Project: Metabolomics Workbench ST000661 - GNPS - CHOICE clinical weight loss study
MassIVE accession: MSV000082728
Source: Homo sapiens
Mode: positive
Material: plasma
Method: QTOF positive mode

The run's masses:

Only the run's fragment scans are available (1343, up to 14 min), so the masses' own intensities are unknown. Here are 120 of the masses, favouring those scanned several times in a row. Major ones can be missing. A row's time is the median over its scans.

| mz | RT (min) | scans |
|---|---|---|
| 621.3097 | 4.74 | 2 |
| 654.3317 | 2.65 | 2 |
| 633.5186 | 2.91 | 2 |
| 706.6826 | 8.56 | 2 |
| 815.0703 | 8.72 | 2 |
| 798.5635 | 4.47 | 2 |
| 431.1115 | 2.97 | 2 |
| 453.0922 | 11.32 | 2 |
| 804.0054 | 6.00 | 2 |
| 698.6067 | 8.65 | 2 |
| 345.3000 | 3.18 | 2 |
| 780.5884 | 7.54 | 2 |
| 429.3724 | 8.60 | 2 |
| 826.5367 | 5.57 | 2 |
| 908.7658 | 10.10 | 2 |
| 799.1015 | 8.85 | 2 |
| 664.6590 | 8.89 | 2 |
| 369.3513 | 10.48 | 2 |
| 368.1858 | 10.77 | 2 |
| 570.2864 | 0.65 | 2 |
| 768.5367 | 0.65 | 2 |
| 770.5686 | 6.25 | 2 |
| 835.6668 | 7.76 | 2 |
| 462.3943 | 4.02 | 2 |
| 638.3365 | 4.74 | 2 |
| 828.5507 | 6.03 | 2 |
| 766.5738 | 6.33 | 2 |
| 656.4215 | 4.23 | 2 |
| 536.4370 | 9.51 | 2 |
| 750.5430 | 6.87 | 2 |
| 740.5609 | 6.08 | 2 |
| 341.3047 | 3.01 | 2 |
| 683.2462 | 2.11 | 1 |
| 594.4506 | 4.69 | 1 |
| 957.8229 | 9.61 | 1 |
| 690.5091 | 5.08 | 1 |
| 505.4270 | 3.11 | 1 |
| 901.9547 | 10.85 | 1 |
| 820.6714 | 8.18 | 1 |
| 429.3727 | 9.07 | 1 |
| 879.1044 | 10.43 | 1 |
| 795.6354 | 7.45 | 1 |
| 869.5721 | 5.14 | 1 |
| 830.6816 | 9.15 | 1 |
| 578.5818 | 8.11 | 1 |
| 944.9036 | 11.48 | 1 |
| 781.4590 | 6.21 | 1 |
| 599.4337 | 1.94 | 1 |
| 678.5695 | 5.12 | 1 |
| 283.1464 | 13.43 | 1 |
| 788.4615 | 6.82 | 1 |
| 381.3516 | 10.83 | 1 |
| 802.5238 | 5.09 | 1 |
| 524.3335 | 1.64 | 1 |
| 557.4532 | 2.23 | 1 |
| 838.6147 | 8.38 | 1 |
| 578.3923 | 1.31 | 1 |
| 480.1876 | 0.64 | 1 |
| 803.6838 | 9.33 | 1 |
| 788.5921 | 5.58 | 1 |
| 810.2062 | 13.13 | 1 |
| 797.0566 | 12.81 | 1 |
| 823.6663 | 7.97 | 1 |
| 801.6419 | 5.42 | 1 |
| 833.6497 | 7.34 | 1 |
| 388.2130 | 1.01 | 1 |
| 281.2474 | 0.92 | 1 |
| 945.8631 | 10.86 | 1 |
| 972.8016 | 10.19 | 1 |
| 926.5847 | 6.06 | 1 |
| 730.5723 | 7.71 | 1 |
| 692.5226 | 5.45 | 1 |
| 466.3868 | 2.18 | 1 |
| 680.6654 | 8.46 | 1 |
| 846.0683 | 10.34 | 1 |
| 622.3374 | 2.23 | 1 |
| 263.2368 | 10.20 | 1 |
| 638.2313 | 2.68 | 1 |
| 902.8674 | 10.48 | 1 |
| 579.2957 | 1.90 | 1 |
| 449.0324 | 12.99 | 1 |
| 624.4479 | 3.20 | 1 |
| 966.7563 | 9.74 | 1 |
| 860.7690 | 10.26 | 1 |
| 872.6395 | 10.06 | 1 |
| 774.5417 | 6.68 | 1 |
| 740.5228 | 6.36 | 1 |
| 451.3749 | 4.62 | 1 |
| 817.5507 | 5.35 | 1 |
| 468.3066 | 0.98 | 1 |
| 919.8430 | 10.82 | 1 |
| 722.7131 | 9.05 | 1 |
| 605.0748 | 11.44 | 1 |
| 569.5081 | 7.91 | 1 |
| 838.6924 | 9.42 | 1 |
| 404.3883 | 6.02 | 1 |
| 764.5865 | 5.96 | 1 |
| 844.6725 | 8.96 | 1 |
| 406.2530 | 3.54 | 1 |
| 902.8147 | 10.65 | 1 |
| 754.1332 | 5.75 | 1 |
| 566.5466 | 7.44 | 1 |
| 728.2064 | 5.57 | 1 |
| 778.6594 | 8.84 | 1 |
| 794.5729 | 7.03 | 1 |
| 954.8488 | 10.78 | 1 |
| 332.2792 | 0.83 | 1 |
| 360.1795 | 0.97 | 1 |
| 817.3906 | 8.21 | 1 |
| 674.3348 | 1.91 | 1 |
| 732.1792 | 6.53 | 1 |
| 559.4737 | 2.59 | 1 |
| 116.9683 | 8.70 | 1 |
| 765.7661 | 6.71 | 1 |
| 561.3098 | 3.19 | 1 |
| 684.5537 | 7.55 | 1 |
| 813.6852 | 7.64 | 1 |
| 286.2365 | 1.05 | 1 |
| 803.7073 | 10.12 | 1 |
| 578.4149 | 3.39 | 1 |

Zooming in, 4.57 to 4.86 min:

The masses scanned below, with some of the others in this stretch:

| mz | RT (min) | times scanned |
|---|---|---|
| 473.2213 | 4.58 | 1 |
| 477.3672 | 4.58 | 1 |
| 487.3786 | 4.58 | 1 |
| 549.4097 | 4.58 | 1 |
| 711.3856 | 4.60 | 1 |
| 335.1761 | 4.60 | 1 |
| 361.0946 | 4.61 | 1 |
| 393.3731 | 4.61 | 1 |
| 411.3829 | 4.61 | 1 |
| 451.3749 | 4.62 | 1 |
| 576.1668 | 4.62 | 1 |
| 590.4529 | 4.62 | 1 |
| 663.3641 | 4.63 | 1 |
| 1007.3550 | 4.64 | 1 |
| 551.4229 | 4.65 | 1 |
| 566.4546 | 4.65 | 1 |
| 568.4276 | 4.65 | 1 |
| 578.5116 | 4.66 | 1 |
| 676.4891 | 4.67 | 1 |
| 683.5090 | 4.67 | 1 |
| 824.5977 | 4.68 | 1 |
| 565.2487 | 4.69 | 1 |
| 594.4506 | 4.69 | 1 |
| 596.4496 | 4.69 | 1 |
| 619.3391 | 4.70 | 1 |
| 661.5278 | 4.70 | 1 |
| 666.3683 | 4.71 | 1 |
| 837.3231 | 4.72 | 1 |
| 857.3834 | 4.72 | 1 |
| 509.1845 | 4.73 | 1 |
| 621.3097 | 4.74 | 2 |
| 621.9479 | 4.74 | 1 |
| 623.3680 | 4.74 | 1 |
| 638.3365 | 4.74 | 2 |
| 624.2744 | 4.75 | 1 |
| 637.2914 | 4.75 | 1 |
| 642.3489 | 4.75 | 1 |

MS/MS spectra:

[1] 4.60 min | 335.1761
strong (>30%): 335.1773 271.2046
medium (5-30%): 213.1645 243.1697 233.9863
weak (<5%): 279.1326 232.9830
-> Best ion formula, uncertain: C19H28O3P+. May be an in-source fragment.

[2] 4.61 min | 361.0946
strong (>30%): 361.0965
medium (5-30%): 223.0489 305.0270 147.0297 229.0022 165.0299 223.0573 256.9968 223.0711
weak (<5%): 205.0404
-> Best ion formula, uncertain: C15H23O6P2+. May be an in-source fragment.

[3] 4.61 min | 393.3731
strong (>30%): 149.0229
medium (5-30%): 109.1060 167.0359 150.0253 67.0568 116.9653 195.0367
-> Best ion formula, uncertain: C26H49O2+. A better scan would help confirm this. Much of the strong signal is not assigned to this ion.

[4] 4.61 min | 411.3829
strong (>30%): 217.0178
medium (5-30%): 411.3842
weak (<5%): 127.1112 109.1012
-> Best ion formula, uncertain: C26H51O3+. Much of the strong signal is not assigned to this ion.

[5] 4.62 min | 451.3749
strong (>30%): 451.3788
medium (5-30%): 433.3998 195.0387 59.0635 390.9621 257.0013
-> Best ion formula, uncertain: C26H52NaO4+. Another ion of the same compound would help confirm this.

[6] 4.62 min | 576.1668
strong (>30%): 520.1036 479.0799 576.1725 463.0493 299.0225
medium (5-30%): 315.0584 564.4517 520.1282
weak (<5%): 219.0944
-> Losses from the precursor: C4H8 to 520.1036. Formula candidates: C22H30N3O15+ 0.09. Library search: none.

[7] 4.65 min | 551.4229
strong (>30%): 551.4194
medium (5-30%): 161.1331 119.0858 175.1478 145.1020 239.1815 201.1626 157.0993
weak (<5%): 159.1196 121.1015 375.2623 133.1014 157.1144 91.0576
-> Small ions: 161.1331 C12H17+, 145.1020 C11H13+, 133.1014 C10H13+, 121.1015 C9H13+, 119.0858 C9H11+. No formula scored well. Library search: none.

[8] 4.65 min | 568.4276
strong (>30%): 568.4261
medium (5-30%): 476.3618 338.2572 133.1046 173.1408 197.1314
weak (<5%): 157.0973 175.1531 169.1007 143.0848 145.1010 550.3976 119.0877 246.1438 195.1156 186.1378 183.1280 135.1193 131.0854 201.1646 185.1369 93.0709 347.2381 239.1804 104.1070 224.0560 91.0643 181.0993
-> Small ions: 169.1007 C13H13+, 145.1010 C11H13+, 143.0848 C11H11+, 131.0854 C10H11+, 104.1070 C5H14NO+, 93.0709 C7H9+. No formula scored well. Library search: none.

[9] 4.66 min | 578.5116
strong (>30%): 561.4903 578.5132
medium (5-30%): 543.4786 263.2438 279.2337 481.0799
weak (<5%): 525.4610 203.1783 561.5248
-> Likely formula C36H64O4 ([M+NH4]+, ion C36H68NO4+).
Annotated peaks: 279.2337 C18H31O2+ | 543.4786 C36H63O3+ (H2O + NH3 lost) | 561.4903 C36H65O4+ (NH3 lost) | 578.5132 C36H68NO4+ precursor

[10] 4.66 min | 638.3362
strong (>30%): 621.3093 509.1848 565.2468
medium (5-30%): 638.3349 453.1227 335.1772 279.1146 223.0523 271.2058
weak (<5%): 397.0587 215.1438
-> Best ion formula, uncertain: C33H54NO7P2+.
Chance of each structure for C33H50O7P2 [M+NH4]+: CC(C)(C)c1ccc(OP2OCC3(CO2)COP(=O)(Oc2ccc(C(C)(C)C)cc2C(C)(C)C)OC3)c(C(C)(C)C)c1: 0.39 | other: 0.61
Annotated peaks: 223.0523 C11H12O3P+ | 271.2058 C19H27O+ | 279.1146 C15H20O3P+ | 335.1772 C19H28O3P+ | 453.1227 C21H27O7P2+ | 509.1848 C25H35O7P2+ | 565.2468 C29H43O7P2+ (C4H11N lost) | 621.3093 C33H51O7P2+ (NH3 lost) | 638.3349 C33H54NO7P2+ precursor

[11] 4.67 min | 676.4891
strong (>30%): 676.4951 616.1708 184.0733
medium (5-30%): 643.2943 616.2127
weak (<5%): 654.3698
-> Best ion formula, uncertain: C36H71NO8P+. A better scan would help confirm this.

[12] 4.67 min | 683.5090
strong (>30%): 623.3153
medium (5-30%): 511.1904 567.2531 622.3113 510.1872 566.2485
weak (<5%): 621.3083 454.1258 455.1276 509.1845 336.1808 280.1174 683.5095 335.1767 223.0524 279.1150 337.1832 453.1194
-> Best ion formula, uncertain: C36H73N2NaO6P+. Much of the strong signal is not assigned to this ion.

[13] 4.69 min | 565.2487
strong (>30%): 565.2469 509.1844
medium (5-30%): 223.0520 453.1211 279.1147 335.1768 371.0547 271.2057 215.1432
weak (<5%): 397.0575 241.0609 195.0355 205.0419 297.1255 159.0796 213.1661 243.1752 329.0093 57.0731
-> Best ion formula, uncertain: C29H43O7P2+.
Annotated peaks: 215.1432 C15H19O+ | 223.0520 C11H12O3P+ | 271.2057 C19H27O+ | 279.1147 C15H20O3P+ | 453.1211 C21H27O7P2+ | 509.1844 C25H35O7P2+ (C4H8 lost) | 565.2469 C29H43O7P2+ precursor

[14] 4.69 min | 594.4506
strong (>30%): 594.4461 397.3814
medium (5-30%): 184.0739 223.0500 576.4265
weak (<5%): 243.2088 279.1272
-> Probably PC O-23:0, C31H64NO7P, as [M+H]+.
Annotated peaks: 184.0739 C5H15NO4P+ | 397.3814 C29H49+ | 594.4461 C31H65NO7P+ precursor

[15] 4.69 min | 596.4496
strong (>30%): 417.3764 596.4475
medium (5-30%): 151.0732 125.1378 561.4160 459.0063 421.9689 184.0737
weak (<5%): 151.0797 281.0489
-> The ion is C34H62NO7+. A better scan would help confirm this.

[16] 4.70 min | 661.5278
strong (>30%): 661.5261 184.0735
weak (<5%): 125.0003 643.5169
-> Fragments are those of a sphingomyelin. Mass fits SM 31:1;O2, C36H73N2O6P, as [M+H]+.
Annotated peaks: 184.0735 C5H15NO4P+ | 661.5261 C36H74N2O6P+ precursor

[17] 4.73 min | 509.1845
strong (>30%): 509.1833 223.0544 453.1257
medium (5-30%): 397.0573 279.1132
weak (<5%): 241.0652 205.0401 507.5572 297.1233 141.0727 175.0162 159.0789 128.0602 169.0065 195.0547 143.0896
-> Reads as metal adduct ion.

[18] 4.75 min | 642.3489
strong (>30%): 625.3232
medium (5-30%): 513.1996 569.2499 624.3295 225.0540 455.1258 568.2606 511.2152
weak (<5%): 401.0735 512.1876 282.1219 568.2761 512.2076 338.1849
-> Losses from the precursor: NH3 to 625.3232. Formula candidates: C32H52NO12+ 0.50. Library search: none.

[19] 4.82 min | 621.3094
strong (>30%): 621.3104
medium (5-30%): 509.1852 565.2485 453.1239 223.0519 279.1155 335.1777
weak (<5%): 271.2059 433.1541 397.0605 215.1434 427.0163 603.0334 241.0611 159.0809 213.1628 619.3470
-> Likely formula C33H50O7P2 ([M+H]+, ion C33H51O7P2+). Likely class: Benzene and substituted derivatives.
Annotated peaks: 215.1434 C15H19O+ | 223.0519 C11H12O3P+ | 271.2059 C19H27O+ | 335.1777 C19H28O3P+ | 397.0605 C17H19O7P2+ | 433.1541 C19H31O7P2+ | 453.1239 C21H27O7P2+ | 509.1852 C25H35O7P2+ | 565.2485 C29H43O7P2+ (C4H8 lost) | 621.3104 C33H51O7P2+ precursor

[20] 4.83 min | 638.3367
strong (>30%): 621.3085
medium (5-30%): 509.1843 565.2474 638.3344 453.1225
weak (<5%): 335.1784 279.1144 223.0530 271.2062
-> Comes out with scan 19, and together they fit one molecule, C33H50O7P2, as [M+H]+ there and [M+NH4]+ here. That would make the ion C33H54NO7P2+.
Chance of each structure for C33H50O7P2 [M+NH4]+: CC(C)(C)c1ccc(OP2OCC3(CO2)COP(=O)(Oc2ccc(C(C)(C)C)cc2C(C)(C)C)OC3)c(C(C)(C)C)c1: 0.39 | other: 0.61
Annotated peaks: 453.1225 C21H27O7P2+ | 509.1843 C25H35O7P2+ | 565.2474 C29H43O7P2+ (C4H11N lost) | 621.3085 C33H51O7P2+ (NH3 lost) | 638.3344 C33H54NO7P2+ precursor

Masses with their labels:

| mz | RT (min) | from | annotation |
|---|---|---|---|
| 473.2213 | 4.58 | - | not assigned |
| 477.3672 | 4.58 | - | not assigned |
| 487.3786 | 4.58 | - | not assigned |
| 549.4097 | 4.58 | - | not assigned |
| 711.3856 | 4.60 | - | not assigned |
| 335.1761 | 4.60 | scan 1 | tentatively C19H28O3P+ |
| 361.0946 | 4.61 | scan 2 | tentatively C15H23O6P2+ |
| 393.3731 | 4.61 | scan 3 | tentatively C26H49O2+ (the spectrum may be mixed) |
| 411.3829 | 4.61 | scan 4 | tentatively C26H51O3+ (the spectrum may be mixed) |
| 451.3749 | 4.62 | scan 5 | tentatively C26H52NaO4+ |
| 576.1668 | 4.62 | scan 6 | not assigned |
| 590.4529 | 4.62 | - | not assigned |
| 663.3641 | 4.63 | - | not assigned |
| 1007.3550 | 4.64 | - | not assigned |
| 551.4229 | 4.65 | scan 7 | not assigned |
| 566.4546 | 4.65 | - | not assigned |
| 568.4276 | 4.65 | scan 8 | not assigned |
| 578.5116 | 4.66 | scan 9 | probably C36H64O4 [M+NH4]+ |
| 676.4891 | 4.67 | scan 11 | tentatively C36H71NO8P+ |
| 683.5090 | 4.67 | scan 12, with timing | probably [M+Na]+ of the molecule that gives 661.5278 (SM 31:1;O2) |
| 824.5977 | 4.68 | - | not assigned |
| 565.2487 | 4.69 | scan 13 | tentatively C29H43O7P2+ |
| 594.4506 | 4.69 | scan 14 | likely PC O-23:0, C31H64NO7P [M+H]+ |
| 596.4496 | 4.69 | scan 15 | probably C34H62NO7+ |
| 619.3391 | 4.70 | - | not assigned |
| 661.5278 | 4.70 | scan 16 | SM 31:1;O2, C36H73N2O6P [M+H]+ |
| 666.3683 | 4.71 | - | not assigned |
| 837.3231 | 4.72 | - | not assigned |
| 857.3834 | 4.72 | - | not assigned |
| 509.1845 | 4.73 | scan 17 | probably a metal adduct ion |
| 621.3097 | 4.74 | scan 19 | probably C33H50O7P2 [M+H]+ |
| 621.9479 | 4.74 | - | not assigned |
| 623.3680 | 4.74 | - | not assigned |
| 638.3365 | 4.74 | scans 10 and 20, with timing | probably [M+NH4]+ of the molecule that gives 621.3097 (C33H50O7P2) |
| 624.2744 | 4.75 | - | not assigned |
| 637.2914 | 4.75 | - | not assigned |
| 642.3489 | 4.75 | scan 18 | not assigned |

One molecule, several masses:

- At 4.70 min, 2 masses probably come from one molecule, SM 31:1;O2 (C36H73N2O6P): 661.5278 [M+H]+ and 683.5090 [M+Na]+.
- At 4.74 min, 2 masses probably come from one molecule, C33H50O7P2: 621.3097 [M+H]+ and 638.3365 [M+NH4]+.